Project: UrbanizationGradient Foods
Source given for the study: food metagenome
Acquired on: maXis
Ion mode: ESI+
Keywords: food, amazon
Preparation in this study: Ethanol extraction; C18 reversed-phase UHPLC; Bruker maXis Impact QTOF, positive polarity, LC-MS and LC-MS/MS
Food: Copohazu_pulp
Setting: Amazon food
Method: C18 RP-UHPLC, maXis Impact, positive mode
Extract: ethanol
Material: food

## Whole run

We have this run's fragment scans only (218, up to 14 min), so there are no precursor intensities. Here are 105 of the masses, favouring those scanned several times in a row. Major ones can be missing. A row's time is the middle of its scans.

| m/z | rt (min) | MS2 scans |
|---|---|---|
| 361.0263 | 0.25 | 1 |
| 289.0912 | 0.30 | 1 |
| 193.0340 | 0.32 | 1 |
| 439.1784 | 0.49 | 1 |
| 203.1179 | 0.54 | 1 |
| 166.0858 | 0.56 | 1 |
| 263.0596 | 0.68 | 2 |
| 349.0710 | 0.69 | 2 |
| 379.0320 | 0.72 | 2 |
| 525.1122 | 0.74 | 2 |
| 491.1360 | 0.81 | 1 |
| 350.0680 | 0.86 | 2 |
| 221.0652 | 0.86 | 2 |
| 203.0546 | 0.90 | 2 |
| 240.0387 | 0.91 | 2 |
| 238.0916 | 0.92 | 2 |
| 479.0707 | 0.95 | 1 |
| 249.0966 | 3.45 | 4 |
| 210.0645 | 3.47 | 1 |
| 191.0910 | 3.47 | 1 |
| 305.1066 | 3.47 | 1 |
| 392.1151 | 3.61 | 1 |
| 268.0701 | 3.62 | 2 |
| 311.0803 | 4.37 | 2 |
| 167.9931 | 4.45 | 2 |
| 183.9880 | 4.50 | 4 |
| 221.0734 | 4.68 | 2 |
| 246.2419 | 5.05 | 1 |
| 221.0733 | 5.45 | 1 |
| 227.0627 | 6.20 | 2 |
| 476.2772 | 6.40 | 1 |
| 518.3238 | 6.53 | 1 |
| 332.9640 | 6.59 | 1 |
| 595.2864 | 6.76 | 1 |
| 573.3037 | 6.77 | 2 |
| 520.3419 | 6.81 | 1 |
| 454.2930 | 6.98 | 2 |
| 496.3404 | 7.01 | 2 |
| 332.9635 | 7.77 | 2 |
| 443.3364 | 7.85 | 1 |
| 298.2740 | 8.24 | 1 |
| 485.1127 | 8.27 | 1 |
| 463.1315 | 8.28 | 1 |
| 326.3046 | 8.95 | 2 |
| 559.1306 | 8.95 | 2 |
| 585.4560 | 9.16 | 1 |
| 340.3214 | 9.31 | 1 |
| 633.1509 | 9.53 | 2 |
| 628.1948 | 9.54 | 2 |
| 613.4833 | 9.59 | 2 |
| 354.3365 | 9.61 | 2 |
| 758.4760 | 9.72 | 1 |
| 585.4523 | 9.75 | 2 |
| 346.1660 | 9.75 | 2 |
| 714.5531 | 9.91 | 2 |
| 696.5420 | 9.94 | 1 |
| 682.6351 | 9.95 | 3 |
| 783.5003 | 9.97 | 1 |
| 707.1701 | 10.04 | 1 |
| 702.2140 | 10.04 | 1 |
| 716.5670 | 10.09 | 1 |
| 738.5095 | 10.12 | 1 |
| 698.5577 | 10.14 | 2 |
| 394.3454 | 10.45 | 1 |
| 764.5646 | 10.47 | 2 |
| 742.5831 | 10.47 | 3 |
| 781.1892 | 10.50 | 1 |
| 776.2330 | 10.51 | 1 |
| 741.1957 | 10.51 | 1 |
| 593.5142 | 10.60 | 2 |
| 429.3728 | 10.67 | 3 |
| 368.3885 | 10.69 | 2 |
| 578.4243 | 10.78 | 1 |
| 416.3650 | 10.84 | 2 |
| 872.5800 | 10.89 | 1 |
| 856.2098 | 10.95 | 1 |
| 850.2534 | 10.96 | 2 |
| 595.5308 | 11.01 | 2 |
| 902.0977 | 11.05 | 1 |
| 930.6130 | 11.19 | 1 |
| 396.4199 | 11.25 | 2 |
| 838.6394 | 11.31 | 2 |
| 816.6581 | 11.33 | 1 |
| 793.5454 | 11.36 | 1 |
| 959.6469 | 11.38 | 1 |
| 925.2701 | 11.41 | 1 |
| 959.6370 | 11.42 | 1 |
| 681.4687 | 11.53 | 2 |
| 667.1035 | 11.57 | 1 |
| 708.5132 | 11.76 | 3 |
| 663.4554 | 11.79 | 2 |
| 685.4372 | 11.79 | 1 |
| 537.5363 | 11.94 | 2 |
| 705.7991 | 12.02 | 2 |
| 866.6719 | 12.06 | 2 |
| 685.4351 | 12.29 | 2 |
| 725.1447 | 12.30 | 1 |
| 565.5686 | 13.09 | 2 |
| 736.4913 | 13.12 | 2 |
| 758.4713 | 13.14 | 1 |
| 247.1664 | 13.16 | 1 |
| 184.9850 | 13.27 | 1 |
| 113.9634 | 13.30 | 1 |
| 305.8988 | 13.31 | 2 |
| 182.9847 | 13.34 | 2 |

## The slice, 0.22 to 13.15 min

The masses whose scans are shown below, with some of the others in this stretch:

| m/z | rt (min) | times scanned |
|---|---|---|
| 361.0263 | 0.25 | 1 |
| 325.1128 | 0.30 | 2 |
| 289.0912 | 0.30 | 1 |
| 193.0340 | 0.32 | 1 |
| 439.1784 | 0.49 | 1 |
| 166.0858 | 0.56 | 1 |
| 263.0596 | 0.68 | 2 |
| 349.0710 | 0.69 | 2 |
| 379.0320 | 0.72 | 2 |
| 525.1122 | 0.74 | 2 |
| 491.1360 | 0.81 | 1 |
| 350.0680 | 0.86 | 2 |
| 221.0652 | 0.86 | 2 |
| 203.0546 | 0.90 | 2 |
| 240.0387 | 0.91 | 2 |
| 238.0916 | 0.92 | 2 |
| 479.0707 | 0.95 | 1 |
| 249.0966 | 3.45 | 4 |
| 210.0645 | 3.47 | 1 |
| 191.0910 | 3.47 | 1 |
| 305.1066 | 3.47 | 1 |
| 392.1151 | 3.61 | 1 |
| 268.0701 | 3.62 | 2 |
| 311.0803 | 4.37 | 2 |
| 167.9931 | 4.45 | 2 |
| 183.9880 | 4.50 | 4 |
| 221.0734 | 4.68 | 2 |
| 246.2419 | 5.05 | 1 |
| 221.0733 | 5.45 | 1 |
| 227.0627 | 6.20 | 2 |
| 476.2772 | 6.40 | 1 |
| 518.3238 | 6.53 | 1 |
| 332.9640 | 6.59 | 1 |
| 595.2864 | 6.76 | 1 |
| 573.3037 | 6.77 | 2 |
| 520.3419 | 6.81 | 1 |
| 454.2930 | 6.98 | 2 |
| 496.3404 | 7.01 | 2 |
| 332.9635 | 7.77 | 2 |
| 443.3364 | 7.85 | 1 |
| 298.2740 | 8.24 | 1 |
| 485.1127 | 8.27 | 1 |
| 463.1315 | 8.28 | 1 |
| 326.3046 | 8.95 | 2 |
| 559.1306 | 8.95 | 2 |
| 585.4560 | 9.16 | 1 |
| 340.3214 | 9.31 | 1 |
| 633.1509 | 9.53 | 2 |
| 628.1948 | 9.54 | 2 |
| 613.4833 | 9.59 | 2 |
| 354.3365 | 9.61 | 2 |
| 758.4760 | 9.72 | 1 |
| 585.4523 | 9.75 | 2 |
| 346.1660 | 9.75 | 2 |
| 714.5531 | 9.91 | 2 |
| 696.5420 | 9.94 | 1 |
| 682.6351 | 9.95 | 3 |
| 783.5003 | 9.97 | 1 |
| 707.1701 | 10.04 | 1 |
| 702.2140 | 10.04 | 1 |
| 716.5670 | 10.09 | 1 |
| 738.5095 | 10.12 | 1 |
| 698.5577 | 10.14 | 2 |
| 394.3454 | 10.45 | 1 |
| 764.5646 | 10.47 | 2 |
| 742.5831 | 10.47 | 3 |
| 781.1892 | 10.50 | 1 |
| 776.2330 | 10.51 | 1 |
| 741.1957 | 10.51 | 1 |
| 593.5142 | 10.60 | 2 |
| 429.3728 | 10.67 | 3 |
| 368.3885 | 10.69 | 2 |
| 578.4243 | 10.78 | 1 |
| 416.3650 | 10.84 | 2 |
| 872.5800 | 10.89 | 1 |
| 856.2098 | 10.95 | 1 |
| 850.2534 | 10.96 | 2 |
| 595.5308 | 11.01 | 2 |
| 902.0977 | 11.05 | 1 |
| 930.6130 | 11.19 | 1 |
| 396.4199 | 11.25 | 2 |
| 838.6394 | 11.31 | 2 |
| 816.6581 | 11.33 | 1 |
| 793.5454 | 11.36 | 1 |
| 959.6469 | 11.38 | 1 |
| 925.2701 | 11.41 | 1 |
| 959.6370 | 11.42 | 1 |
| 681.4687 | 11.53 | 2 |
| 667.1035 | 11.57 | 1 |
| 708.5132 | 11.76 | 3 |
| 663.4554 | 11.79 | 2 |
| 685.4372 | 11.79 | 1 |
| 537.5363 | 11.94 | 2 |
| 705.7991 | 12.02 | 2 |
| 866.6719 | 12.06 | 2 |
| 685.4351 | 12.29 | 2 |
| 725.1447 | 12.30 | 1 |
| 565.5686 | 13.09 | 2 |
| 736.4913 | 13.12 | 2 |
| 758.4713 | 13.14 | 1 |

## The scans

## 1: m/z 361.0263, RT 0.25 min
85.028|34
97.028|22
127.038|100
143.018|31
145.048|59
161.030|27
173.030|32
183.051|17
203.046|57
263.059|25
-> Fragments with one fitting formula: 85.028 C4H5O2+. Formula candidates: C11H13N4O6S2+ 0.22.

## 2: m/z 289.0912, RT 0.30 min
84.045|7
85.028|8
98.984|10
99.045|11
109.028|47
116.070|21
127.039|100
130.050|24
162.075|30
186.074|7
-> Neutral losses: C6H10O5 to 127.039, C6H12O6 to 109.028. Fragments with one fitting formula: 130.050 C5H8NO3+, 116.070 C5H10NO2+, 99.045 C5H7O2+, 85.028 C4H5O2+, 84.045 C4H6NO+.

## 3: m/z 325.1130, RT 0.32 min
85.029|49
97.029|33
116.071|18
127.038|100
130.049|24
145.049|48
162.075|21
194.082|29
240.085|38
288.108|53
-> Composition C12H21O10+; not identified further. Confidence 0.97.
Peak formulas, by exact mass:
  85.029 C4H5O2+
  97.029 C5H5O2+
  127.038 C6H7O3+ (loss of C6H14O7)
  145.049 C6H9O4+ (loss of C6H12O6)

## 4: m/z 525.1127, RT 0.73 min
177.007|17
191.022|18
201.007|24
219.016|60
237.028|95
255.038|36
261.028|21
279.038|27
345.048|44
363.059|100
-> Neutral losses: C6H10O5 to 363.059, C6H12O6 to 345.048, C12H20O10 to 201.007.

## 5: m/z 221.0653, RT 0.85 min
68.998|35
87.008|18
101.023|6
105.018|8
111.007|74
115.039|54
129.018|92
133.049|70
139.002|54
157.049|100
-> C8H13O7+; most likely C8H12O7 as [M+H]+. No structure assigned. Confidence 0.97. Likely class: Carboxylic acids and derivatives.
Peak formulas, by exact mass:
  68.998 C3HO2+ (loss of C5H12O5)
  87.008 C3H3O3+ (loss of C5H10O4)
  101.023 C4H5O3+ (loss of C4H8O4)
  105.018 C3H5O4+ (loss of C5H8O3)
  111.007 C5H3O3+
  115.039 C5H7O3+ (loss of C3H6O4)
  129.018 C5H5O4+ (loss of C3H8O3)
  133.049 C5H9O4+ (loss of C3H4O3)
  157.049 C7H9O4+ (loss of CH2O2 + H2O)
Structure candidates for C8H12O7 [M+H]+, most likely first:
  2-(2-ethoxy-2-oxoethyl)-2-hydroxybutanedioic acid, CCOC(=O)CC(O)(CC(=O)O)C(=O)O: 0.40
  Citronensauredimethylester, COC(=O)CC(O)(CC(=O)OC)C(=O)O: 0.04
  3-ethoxycarbonyl-3-hydroxypentanedioic acid, CCOC(=O)C(O)(CC(=O)O)CC(=O)O: 0.03
  none of these: 0.53

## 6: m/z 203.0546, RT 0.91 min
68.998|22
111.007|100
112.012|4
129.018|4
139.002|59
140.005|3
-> Appears at about the same time as scan 5, and the two masses fit one molecule, C8H12O7, as [M+H]+ there and [M+H-H2O]+ here. So this ion is probably C8H11O6+.
Peak formulas, by exact mass:
  68.998 C3HO2+ (loss of C5H10O4)
  111.007 C5H3O3+ (loss of C3H8O3)

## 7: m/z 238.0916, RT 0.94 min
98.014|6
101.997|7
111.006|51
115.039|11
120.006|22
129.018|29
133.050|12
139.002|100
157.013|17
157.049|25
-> Elutes with scan 5, and the two masses fit one molecule, C8H12O7, as [M+H]+ there and [M+NH4]+ here. That would make the ion C8H16NO7+.
Peak formulas, by exact mass:
  111.006 C5H3O3+
  115.039 C5H7O3+ (loss of C3H9NO4)
  129.018 C5H5O4+
  133.050 C5H9O4+ (loss of C3H7NO3)
  157.013 C6H5O5+
  157.049 C7H9O4+
Structure candidates for C8H12O7 [M+NH4]+, most likely first:
  2-(2-ethoxy-2-oxoethyl)-2-hydroxybutanedioic acid, CCOC(=O)CC(O)(CC(=O)O)C(=O)O: 0.24
  3-ethoxycarbonyl-3-hydroxypentanedioic acid, CCOC(=O)C(O)(CC(=O)O)CC(=O)O: 0.06
  none of these: 0.70

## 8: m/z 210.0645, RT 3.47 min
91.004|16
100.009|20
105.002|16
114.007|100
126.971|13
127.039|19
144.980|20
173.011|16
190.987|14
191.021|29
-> Likely metal adduct ion. Confidence 0.50.

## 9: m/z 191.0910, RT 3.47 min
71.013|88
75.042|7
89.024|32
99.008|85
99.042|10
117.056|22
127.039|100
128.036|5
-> [M+H]+ of C8H14O5, probably CCOC(=O)CC(O)C(=O)OCC. Confidence 0.82.
Peak formulas, by exact mass:
  71.013 C3H3O2+ (loss of C5H12O3)
  75.042 C3H7O2+ (loss of C5H8O3)
  89.024 C3H5O3+ (loss of C5H10O2)
  99.008 C4H3O3+
  127.039 C6H7O3+
Structure candidates for C8H14O5 [M+H]+, most likely first:
  CCOC(=O)CC(O)C(=O)OCC: 0.82
  none of these: 0.18

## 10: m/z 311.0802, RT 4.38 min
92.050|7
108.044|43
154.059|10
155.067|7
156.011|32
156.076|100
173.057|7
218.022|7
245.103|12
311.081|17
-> [M+H]+ of C12H14N4O4S, probably Sulfadimethoxine, COc1cc(NS(=O)(=O)c2ccc(N)cc2)nc(OC)n1. Confidence 0.79.
Peak formulas, by exact mass:
  92.050 C6H6N+
  108.044 C6H6NO+
  154.059 C6H8N3O2+ (loss of C6H7NO2S)
  156.011 C6H6NO2S+ (loss of C6H9N3O2)
  156.076 C6H10N3O2+ (loss of C6H5NO2S)
  173.057 C6H9N2O4+ (loss of C6H6N2S)
  218.022 C6H8N3O4S+ (loss of C6H7N)
  245.103 C12H13N4O2+ (loss of H2O2S)
  311.081 precursor
Structure candidates for C12H14N4O4S [M+H]+, most likely first:
  Sulfadimethoxine, COc1cc(NS(=O)(=O)c2ccc(N)cc2)nc(OC)n1: 0.79
  sulphamoprine, COc1cc(OC)nc(NS(=O)(=O)c2ccc(N)cc2)n1: 0.09
  Sulfadoxine, COc1ncnc(NS(=O)(=O)c2ccc(N)cc2)c1OC: 0.05
  none of these: 0.07

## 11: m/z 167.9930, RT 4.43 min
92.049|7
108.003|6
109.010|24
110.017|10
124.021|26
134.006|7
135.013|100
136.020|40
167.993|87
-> C7H5NS2, seen as [M+H]+. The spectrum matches 2-Mercaptobenzothiazole, S=c1[nH]c2ccccc2s1 (MSI level 2).
Peak formulas, by exact mass:
  92.049 C6H6N+ (loss of CS2)
  109.010 C6H5S+ (loss of CHNS)
  124.021 C6H6NS+ (loss of CS)
  134.006 C7H4NS+ (loss of H2S)
  136.020 C7H6NS+ (loss of S)
  167.993 precursor

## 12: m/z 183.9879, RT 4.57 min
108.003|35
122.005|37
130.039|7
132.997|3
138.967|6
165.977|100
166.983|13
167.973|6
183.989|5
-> Tentatively 2-hydroxysulfanyl-1,3-benzothiazole, OSc1nc2ccccc2s1 (C7H5NOS2, [M+H]+). Confidence 0.60.
Peak formulas, by exact mass:
  122.005 C6H4NS+ (loss of CH2OS)
  165.977 C7H4NS2+ (loss of H2O)
  183.989 precursor
Structure candidates for C7H5NOS2 [M+H]+, most likely first:
  2-hydroxysulfanyl-1,3-benzothiazole, OSc1nc2ccccc2s1: 0.60
  none of these: 0.40

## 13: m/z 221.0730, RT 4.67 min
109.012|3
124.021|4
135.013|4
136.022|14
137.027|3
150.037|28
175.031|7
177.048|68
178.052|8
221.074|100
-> Level 2: 2-(4-Morpholinyl)benzothiazole | C11H12N2OS | [M+H]+ | c1ccc2sc(N3CCOCC3)nc2c1.
Peak formulas, by exact mass:
  124.021 C6H6NS+ (loss of C5H7NO)
  136.022 C7H6NS+ (loss of C4H7NO)
  150.037 C8H8NS+ (loss of C3H5NO)
  175.031 C9H7N2S+ (loss of C2H6O)
  177.048 C9H9N2S+ (loss of C2H4O)
  221.074 precursor

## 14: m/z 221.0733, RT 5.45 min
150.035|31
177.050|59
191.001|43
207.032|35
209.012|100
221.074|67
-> Ion formula probably C11H13N2OS+. A better scan would help confirm this. Some main peaks are unassigned, so the spectrum may be mixed.

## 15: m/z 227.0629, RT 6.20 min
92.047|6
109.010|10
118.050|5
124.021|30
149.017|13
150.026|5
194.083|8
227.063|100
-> Tentatively N-phenyl-1,3-benzothiazol-2-amine, c1ccc(Nc2nc3ccccc3s2)cc1 (C13H10N2S, [M+H]+). Confidence 0.55.
Peak formulas, by exact mass:
  109.010 C6H5S+ (loss of C7H6N2)
  124.021 C6H6NS+ (loss of C7H5N)
  149.017 C7H5N2S+ (loss of C6H6)
  227.063 precursor
Structure candidates for C13H10N2S [M+H]+, most likely first:
  N-phenyl-1,3-benzothiazol-2-amine, c1ccc(Nc2nc3ccccc3s2)cc1: 0.55
  none of these: 0.45

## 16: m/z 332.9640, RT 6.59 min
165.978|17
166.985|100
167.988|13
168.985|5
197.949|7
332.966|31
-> Likely inorganic or metal-containing ion. A better scan would help confirm this. Confidence 0.78.

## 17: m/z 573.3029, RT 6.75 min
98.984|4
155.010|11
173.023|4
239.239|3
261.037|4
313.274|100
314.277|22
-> Likely the lipid LPI 16:0 (C25H49O12P, [M+H]+). Confidence 0.90.
Peak formulas, by exact mass:
  98.984 H4O4P+
  155.010 C3H8O5P+
  313.274 C19H37O3+

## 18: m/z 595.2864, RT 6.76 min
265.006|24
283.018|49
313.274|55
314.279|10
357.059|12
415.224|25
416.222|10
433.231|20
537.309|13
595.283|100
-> Comes out with scan 17, and the two masses fit one molecule, C25H49O12P, as [M+H]+ there and [M+Na]+ here. Likely the lipid LPI 16:0 (C25H49O12P, [M+Na]+). Confidence 0.82.
Peak formulas, by exact mass:
  283.018 C6H13NaO9P+
  313.274 C19H37O3+
  357.059 C11H18O11P+
  415.224 C19H37NaO6P+ (loss of C6H12O6)
  433.231 C19H39NaO7P+ (loss of C6H10O5)
  595.283 precursor

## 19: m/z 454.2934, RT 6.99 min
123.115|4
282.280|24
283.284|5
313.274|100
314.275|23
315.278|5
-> Lipid: LPE 16:0 (C21H44NO7P, [M+H]+).
Peak formulas, by exact mass:
  123.115 C9H15+
  282.280 C18H36NO+ (loss of C3H9O6P)
  313.274 C19H37O3+ (loss of C2H8NO4P)

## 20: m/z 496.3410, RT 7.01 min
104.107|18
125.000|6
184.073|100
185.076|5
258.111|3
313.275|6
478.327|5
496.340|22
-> Fragments are those of a lysophosphatidylcholine. Mass fits LPC 16:0, C24H50NO7P, as [M+H]+. The spectrum gives chain length, not branching or attachment site.
Peak formulas, by exact mass:
  104.107 C5H14NO+
  125.000 C2H6O4P+
  184.073 C5H15NO4P+
  313.275 C19H37O3+ (loss of C5H14NO4P)
  478.327 C24H49NO6P+ (loss of H2O)
  496.340 precursor

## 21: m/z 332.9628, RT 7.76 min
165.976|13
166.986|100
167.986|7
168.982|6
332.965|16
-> Likely inorganic or metal-containing ion. A better scan would help confirm this. Confidence 0.75.

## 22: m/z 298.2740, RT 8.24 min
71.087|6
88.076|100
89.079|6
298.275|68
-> C18H36NO2+; most likely C18H35NO2 as [M+H]+. No structure assigned. Confidence 0.83.
Peak formulas, by exact mass:
  88.076 C4H10NO+
  298.275 precursor
Structure candidates for C18H35NO2 [M+H]+, most likely first:
  1-morpholin-4-yltetradecan-1-one, CCCCCCCCCCCCCC(=O)N1CCOCC1: 0.36
  none of these: 0.64

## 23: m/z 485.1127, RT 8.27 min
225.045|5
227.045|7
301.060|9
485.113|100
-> Likely siloxane background ion. A better scan would help confirm this. Confidence 0.93.

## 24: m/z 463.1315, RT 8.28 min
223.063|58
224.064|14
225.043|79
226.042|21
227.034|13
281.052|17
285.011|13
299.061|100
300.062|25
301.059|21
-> Unknown.

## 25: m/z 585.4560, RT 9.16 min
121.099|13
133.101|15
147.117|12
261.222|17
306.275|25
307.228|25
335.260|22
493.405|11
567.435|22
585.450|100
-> Composition C37H61O5+; not identified further. Confidence 0.99.
Peak formulas, by exact mass:
  133.101 C10H13+
  147.117 C11H15+
  261.222 C18H29O+
  307.228 C19H31O3+
  335.260 C21H35O3+
  493.405 C34H53O2+ (loss of C3H8O3)
  567.435 C37H59O4+ (loss of H2O)
  585.450 precursor

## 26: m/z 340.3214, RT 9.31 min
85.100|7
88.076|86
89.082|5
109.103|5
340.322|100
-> Ion formula probably C21H42NO2+. A better scan would help confirm this. Confidence 0.72.
Peak formulas, by exact mass:
  85.100 C6H13+
  88.076 C4H10NO+
  340.322 precursor
Structure candidates for C21H41NO2 [M+H]+, most likely first:
  1-morpholin-4-ylheptadecan-1-one, CCCCCCCCCCCCCCCCC(=O)N1CCOCC1: 0.18
  none of these: 0.82

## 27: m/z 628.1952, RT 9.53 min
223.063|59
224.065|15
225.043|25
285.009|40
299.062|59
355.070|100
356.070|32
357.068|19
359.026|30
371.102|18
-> Likely siloxane background ion. Confidence 0.95.

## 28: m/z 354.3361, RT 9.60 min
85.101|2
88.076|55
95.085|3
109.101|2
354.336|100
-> C22H44NO2+; most likely C22H43NO2 as [M+H]+. No structure assigned. Confidence 0.90.
Peak formulas, by exact mass:
  85.101 C6H13+
  88.076 C4H10NO+
  95.085 C7H11+
  109.101 C8H13+
  354.336 precursor
Structure candidates for C22H43NO2 [M+H]+, most likely first:
  1-morpholin-4-yloctadecan-1-one, CCCCCCCCCCCCCCCCCC(=O)N1CCOCC1: 0.27
  none of these: 0.73

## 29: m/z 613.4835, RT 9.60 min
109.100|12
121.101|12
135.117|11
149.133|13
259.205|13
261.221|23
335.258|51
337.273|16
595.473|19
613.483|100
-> C39H65O5+; most likely C39H64O5 as [M+H]+. No structure assigned. Confidence 0.95.
Peak formulas, by exact mass:
  109.100 C8H13+
  121.101 C9H13+
  135.117 C10H15+
  149.133 C11H17+
  259.205 C18H27O+
  261.221 C18H29O+
  335.258 C21H35O3+
  337.273 C21H37O3+
  595.473 C39H63O4+ (loss of H2O)
  613.483 precursor

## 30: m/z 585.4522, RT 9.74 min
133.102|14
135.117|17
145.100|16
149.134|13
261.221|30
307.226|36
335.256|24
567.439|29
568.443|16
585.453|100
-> Ion formula probably C37H61O5+. Confidence 0.80.
Peak formulas, by exact mass:
  133.102 C10H13+
  135.117 C10H15+
  145.100 C11H13+
  149.134 C11H17+
  261.221 C18H29O+
  307.226 C19H31O3+
  335.256 C21H35O3+
  567.439 C37H59O4+ (loss of H2O)
  585.453 precursor

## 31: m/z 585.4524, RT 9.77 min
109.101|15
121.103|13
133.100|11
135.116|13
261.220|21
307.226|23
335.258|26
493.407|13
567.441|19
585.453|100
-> Composition C37H61O5+; not identified further. Confidence 1.00.
Peak formulas, by exact mass:
  109.101 C8H13+
  133.100 C10H13+
  135.116 C10H15+
  261.220 C18H29O+
  307.226 C19H31O3+
  335.258 C21H35O3+
  493.407 C34H53O2+ (loss of C3H8O3)
  567.441 C37H59O4+ (loss of H2O)
  585.453 precursor

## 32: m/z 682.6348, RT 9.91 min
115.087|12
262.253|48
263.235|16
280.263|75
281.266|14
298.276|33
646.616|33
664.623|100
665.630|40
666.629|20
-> C42H84NO5+; most likely C42H83NO5 as [M+H]+. No structure assigned. Confidence 0.98.
Peak formulas, by exact mass:
  262.253 C18H32N+
  263.235 C18H31O+
  280.263 C18H34NO+
  646.616 C42H80NO3+ (loss of 2 H2O)
  664.623 C42H82NO4+ (loss of H2O)

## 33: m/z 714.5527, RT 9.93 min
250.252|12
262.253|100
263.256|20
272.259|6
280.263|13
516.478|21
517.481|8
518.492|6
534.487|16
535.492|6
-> Tentatively the lipid HexCer 34:2;O3 (C40H75NO9, [M+H]+). Confidence 0.53.
Peak formulas, by exact mass:
  250.252 C17H32N+
  262.253 C18H32N+
  272.259 C16H34NO2+
  280.263 C18H34NO+
  516.478 C34H62NO2+ (loss of C6H14O7)
  518.492 C34H64NO2+ (loss of C6H12O7)
  534.487 C34H64NO3+ (loss of C6H12O6)

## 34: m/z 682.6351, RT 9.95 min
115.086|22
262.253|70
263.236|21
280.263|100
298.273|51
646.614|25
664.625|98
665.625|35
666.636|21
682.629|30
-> C42H84NO5+; most likely C42H83NO5 as [M+H]+. No structure assigned. Confidence 0.98.
Peak formulas, by exact mass:
  262.253 C18H32N+
  263.236 C18H31O+
  280.263 C18H34NO+
  298.273 C18H36NO2+
  646.614 C42H80NO3+ (loss of 2 H2O)
  664.625 C42H82NO4+ (loss of H2O)
  682.629 precursor

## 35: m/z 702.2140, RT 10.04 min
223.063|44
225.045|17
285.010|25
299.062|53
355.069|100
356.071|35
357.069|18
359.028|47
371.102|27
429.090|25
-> Likely siloxane background ion. Confidence 0.95.

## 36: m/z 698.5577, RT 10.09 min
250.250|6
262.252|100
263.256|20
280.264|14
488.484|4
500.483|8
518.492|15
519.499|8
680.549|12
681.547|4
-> C40H76NO8+; most likely C40H75NO8 as [M+H]+. No structure assigned. Confidence 0.99.
Peak formulas, by exact mass:
  250.250 C17H32N+
  262.252 C18H32N+
  280.264 C18H34NO+
  488.484 C33H62NO+
  500.483 C34H62NO+ (loss of C6H14O7)
  518.492 C34H64NO2+ (loss of C6H12O6)
  680.549 C40H74NO7+ (loss of H2O)

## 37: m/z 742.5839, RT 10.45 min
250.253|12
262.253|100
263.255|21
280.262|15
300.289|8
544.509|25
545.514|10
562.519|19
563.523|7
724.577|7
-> C42H80NO9+; most likely C42H79NO9 as [M+H]+. No structure assigned. Confidence 1.00.
Peak formulas, by exact mass:
  250.253 C17H32N+
  262.253 C18H32N+
  280.262 C18H34NO+
  300.289 C18H38NO2+
  544.509 C36H66NO2+ (loss of C6H14O7)
  562.519 C36H68NO3+ (loss of C6H12O6)
  724.577 C42H78NO8+ (loss of H2O)

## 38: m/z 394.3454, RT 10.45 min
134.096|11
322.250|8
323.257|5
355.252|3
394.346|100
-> Tentatively DODPA, CC(C)(C)CC(C)(C)c1ccc(Nc2ccc(C(C)(C)CC(C)(C)C)cc2)cc1 (C28H43N, [M+H]+). Confidence 0.69.
Peak formulas, by exact mass:
  134.096 C9H12N+
  322.250 C23H32N+ (loss of C5H12)
  394.346 precursor
Structure candidates for C28H43N [M+H]+, most likely first:
  DODPA, CC(C)(C)CC(C)(C)c1ccc(Nc2ccc(C(C)(C)CC(C)(C)C)cc2)cc1: 0.69
  CCCCCC(C)(C)c1ccc(Nc2ccc(C(C)(C)CCCCC)cc2)cc1: 0.12
  CCC(C)(C)C(C)(C)c1ccc(Nc2ccc(C(C)(C)C(C)(C)CC)cc2)cc1: 0.04
  none of these: 0.15

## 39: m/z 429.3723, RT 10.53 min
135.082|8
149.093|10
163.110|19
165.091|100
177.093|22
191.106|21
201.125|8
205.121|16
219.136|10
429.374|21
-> Composition C29H49O2+; not identified further. Confidence 0.98.
Peak formulas, by exact mass:
  165.091 C10H13O2+
  191.106 C12H15O2+
  205.121 C13H17O2+
  219.136 C14H19O2+
  429.374 precursor
Structure candidates for C29H48O2 [M+H]+, most likely first:
  Cc1c(C)c2c(c(C)c1O)CCC(C)(C=CCC(C)CCCC(C)CCCC(C)C)O2: 0.26
  none of these: 0.74

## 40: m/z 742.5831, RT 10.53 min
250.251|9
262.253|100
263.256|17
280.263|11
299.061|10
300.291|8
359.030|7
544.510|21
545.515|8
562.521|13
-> C42H80NO9+; most likely C42H79NO9 as [M+H]+. No structure assigned. Confidence 0.98.
Peak formulas, by exact mass:
  250.251 C17H32N+
  262.253 C18H32N+
  280.263 C18H34NO+
  300.291 C18H38NO2+
  544.510 C36H66NO2+ (loss of C6H14O7)
  562.521 C36H68NO3+ (loss of C6H12O6)

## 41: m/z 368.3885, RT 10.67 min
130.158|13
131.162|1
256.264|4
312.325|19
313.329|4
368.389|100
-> C24H50NO+; most likely C24H49NO as [M+H]+. No structure assigned. Confidence 0.99.
Peak formulas, by exact mass:
  130.158 C8H20N+
  256.264 C16H34NO+ (loss of C8H16)
  312.325 C20H42NO+ (loss of C4H8)
  368.389 precursor
Structure candidates for C24H49NO [M+H]+, most likely first:
  N,N-dibutylhexadecanamide, CCCCCCCCCCCCCCCC(=O)N(CCCC)CCCC: 0.29
  CCCCCCCCCCCCCCCC(=O)N(CC(C)C)CC(C)C (in silico): 0.10
  none of these: 0.61

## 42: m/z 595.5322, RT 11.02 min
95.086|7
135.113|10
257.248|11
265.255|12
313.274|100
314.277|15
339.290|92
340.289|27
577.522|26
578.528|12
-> Ion formula probably C37H71O5+.
Peak formulas, by exact mass:
  95.086 C7H11+
  257.248 C16H33O2+
  313.274 C19H37O3+
  339.290 C21H39O3+
  577.522 C37H69O4+ (loss of H2O)

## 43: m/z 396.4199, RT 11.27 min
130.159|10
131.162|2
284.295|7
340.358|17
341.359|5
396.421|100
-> C26H54NO+; most likely C26H53NO as [M+H]+. No structure assigned. Confidence 0.97.
Peak formulas, by exact mass:
  130.159 C8H20N+
  284.295 C18H38NO+ (loss of C8H16)
  340.358 C22H46NO+ (loss of C4H8)
  396.421 precursor
Structure candidates for C26H53NO [M+H]+, most likely first:
  N,N-dibutyloctadecanamide, CCCCCCCCCCCCCCCCCC(=O)N(CCCC)CCCC: 0.24
  N,N-bis(2-methylpropyl)octadecanamide, CCCCCCCCCCCCCCCCCC(=O)N(CC(C)C)CC(C)C: 0.21
  N,N-di(butan-2-yl)octadecanamide, CCCCCCCCCCCCCCCCCC(=O)N(C(C)CC)C(C)CC: 0.04
  none of these: 0.51

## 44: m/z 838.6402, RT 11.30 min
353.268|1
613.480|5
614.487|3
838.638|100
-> Composition C46H89NNaO10+; not identified further. This ion alone may not settle the call.

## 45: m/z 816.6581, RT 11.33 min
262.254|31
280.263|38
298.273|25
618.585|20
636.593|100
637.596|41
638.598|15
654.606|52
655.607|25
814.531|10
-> Tentatively the lipid HexCer 40:1;O4 (C46H89NO10, [M+H]+). Confidence 0.67.
Peak formulas, by exact mass:
  262.254 C18H32N+
  280.263 C18H34NO+
  298.273 C18H36NO2+
  618.585 C40H76NO3+ (loss of C6H14O7)
  636.593 C40H78NO4+ (loss of C6H12O6)
  654.606 C40H80NO5+ (loss of C6H10O5)

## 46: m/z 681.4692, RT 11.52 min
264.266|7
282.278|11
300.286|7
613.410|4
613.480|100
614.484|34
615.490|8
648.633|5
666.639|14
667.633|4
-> Ion formula probably C42H66O5P+. This ion alone may not settle the call.

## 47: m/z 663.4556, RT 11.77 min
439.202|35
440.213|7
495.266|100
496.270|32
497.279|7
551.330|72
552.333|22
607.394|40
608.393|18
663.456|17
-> Level 2: Tris(2,4-di-tert-butylphenyl)phosphate | C42H63O4P | [M+H]+ | CC(C)(C)c1ccc(OP(=O)(Oc2ccc(C(C)(C)C)cc2C(C)(C)C)Oc2ccc(C(C)(C)C)cc2C(C)(C)C)c(C(C)(C)C)c1.
Peak formulas, by exact mass:
  439.202 C26H32O4P+
  495.266 C30H40O4P+ (loss of C12H24)
  551.330 C34H48O4P+ (loss of C8H16)
  607.394 C38H56O4P+ (loss of C4H8)
  663.456 precursor

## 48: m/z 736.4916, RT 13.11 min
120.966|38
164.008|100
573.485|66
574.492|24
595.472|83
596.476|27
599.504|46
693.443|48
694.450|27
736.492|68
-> C39H72NNaO8P+; most likely C39H72NO8P as [M+Na]+. No structure assigned. Confidence 0.99.
Peak formulas, by exact mass:
  164.008 C2H8NNaO4P+
  599.504 C37H68NaO4+ (loss of C2H4NO4P)
  693.443 C37H67NaO8P+ (loss of C2H5N)
  736.492 precursor

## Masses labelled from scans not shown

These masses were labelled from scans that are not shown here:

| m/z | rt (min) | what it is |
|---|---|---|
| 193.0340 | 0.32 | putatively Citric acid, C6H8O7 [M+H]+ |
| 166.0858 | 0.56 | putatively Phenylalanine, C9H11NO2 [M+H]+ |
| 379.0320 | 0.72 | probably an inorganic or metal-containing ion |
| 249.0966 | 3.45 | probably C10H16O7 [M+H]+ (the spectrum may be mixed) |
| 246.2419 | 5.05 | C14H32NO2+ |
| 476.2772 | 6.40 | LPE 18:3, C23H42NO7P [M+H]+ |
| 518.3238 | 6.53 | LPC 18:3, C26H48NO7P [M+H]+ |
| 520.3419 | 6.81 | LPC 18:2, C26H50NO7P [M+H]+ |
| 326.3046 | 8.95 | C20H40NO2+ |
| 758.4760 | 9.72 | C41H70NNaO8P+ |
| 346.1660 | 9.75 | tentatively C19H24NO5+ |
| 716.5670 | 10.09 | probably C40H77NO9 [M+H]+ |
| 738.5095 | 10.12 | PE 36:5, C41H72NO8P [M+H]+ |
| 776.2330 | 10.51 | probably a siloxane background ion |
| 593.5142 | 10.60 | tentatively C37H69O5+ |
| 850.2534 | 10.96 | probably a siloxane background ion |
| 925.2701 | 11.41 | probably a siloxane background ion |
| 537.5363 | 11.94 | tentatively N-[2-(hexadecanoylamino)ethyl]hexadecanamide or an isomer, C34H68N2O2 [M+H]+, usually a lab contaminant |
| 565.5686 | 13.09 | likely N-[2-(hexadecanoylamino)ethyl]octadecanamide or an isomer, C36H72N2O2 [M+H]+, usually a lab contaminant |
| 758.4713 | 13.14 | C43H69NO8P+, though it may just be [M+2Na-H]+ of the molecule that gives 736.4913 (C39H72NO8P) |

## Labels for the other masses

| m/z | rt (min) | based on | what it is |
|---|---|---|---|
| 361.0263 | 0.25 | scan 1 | no label |
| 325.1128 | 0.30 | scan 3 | C12H21O10+ |
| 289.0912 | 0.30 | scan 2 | no label |
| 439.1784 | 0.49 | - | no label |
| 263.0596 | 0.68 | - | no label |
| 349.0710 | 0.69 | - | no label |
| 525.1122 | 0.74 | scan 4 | no label |
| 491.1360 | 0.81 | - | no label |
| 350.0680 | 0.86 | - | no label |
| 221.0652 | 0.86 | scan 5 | probably C8H12O7 [M+H]+ |
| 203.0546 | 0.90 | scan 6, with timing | probably [M+H-H2O]+ of the molecule that gives 221.0652 (C8H12O7) |
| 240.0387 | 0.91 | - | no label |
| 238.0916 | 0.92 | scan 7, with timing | probably [M+NH4]+ of the molecule that gives 221.0652 (C8H12O7) |
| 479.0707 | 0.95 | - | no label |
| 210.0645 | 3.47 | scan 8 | probably a metal adduct ion |
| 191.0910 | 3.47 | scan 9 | likely CCOC(=O)CC(O)C(=O)OCC, C8H14O5 [M+H]+ |
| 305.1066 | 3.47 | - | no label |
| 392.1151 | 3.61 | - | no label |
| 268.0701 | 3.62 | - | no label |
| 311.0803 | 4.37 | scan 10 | likely Sulfadimethoxine, C12H14N4O4S [M+H]+, often an added standard |
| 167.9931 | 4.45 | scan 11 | putatively 2-Mercaptobenzothiazole, C7H5NS2 [M+H]+, usually a lab contaminant |
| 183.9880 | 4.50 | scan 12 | tentatively 2-hydroxysulfanyl-1,3-benzothiazole, C7H5NOS2 [M+H]+, usually a lab contaminant |
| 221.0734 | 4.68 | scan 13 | putatively 2-(4-Morpholinyl)benzothiazole, C11H12N2OS [M+H]+, usually a lab contaminant |
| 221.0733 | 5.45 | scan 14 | tentatively C11H13N2OS+ (the spectrum may be mixed) |
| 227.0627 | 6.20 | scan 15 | tentatively N-phenyl-1,3-benzothiazol-2-amine, C13H10N2S [M+H]+, usually a lab contaminant |
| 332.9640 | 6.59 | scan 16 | probably an inorganic or metal-containing ion |
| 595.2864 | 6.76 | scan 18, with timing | probably [M+Na]+ of the molecule that gives 573.3037 (likely LPI 16:0) |
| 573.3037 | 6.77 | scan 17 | likely LPI 16:0, C25H49O12P [M+H]+ |
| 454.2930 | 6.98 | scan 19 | LPE 16:0, C21H44NO7P [M+H]+ |
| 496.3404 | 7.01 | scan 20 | LPC 16:0, C24H50NO7P [M+H]+ |
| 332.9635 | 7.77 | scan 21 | probably an inorganic or metal-containing ion |
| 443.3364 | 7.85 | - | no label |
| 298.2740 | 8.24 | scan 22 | probably C18H35NO2 [M+H]+ |
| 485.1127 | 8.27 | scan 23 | probably a siloxane background ion |
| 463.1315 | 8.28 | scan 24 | no label |
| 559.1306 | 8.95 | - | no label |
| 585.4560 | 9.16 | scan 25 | C37H61O5+ |
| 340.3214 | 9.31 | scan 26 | tentatively C21H42NO2+ |
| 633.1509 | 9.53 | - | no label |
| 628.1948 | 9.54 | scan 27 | probably a siloxane background ion |
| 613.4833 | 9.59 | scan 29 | probably C39H64O5 [M+H]+ |
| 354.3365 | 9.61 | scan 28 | probably C22H43NO2 [M+H]+ |
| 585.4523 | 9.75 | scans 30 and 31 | tentatively C37H61O5+ |
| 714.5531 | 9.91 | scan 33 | tentatively HexCer 34:2;O3, C40H75NO9 [M+H]+ |
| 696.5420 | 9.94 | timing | probably [M+H-H2O]+ of the molecule that gives 714.5531 (tentatively HexCer 34:2;O3) |
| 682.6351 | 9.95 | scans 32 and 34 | probably C42H83NO5 [M+H]+ |
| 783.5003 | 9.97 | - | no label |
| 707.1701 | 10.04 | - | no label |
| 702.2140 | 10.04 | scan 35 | probably a siloxane background ion |
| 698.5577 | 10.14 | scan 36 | probably C40H75NO8 [M+H]+ |
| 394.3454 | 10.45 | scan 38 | tentatively DODPA, C28H43N [M+H]+, usually a lab contaminant |
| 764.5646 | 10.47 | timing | probably [M+Na]+ of the molecule that gives 742.5831 (C42H79NO9) |
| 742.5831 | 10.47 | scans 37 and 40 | probably C42H79NO9 [M+H]+ |
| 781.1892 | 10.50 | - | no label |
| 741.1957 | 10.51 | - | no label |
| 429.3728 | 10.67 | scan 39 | C29H49O2+ |
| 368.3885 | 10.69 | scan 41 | probably C24H49NO [M+H]+ |
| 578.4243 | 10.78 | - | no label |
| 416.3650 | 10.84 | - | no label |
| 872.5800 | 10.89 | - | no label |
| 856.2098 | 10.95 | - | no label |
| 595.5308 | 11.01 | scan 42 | tentatively C37H71O5+ |
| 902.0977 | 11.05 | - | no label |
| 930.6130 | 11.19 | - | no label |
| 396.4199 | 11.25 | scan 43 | probably C26H53NO [M+H]+ |
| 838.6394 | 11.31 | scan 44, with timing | probably [M+Na]+ of the molecule that gives 816.6581 (tentatively HexCer 40:1;O4) |
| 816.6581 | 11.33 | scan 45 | tentatively HexCer 40:1;O4, C46H89NO10 [M+H]+ |
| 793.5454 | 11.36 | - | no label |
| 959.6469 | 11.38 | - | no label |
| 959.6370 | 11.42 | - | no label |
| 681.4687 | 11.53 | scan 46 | tentatively C42H66O5P+ |
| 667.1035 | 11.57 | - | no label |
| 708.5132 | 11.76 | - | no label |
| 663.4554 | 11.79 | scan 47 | putatively Tris(2,4-di-tert-butylphenyl)phosphate, C42H63O4P [M+H]+, usually a lab contaminant |
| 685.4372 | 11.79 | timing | probably [M+Na]+ of the molecule that gives 663.4554 (putatively Tris(2,4-di-tert-butylphenyl)phosphate), usually a lab contaminant |
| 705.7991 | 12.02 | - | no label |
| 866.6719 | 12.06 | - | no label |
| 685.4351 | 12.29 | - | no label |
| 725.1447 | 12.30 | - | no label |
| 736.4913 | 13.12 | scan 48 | probably C39H72NO8P [M+Na]+ |

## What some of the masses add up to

- At 0.86 min, 3 masses probably come from one molecule, C8H12O7: 221.0652 [M+H]+, 238.0916 [M+NH4]+ and 203.0546 [M+H-H2O]+.
- At 6.77 min, 2 masses probably come from one molecule, likely LPI 16:0 (C25H49O12P): 573.3037 [M+H]+ and 595.2864 [M+Na]+.
- At 9.91 min, 2 masses probably come from one molecule, tentatively HexCer 34:2;O3 (C40H75NO9): 714.5531 [M+H]+ and 696.5420 [M+H-H2O]+.
- At 10.47 min, 2 masses probably come from one molecule, C42H79NO9: 742.5831 [M+H]+ and 764.5646 [M+Na]+.
- At 11.33 min, 2 masses probably come from one molecule, tentatively HexCer 40:1;O4 (C46H89NO10): 816.6581 [M+H]+ and 838.6394 [M+Na]+.
- At 11.79 min, 2 masses probably come from one molecule, putatively Tris(2,4-di-tert-butylphenyl)phosphate (C42H63O4P), usually a lab contaminant: 663.4554 [M+H]+ and 685.4372 [M+Na]+.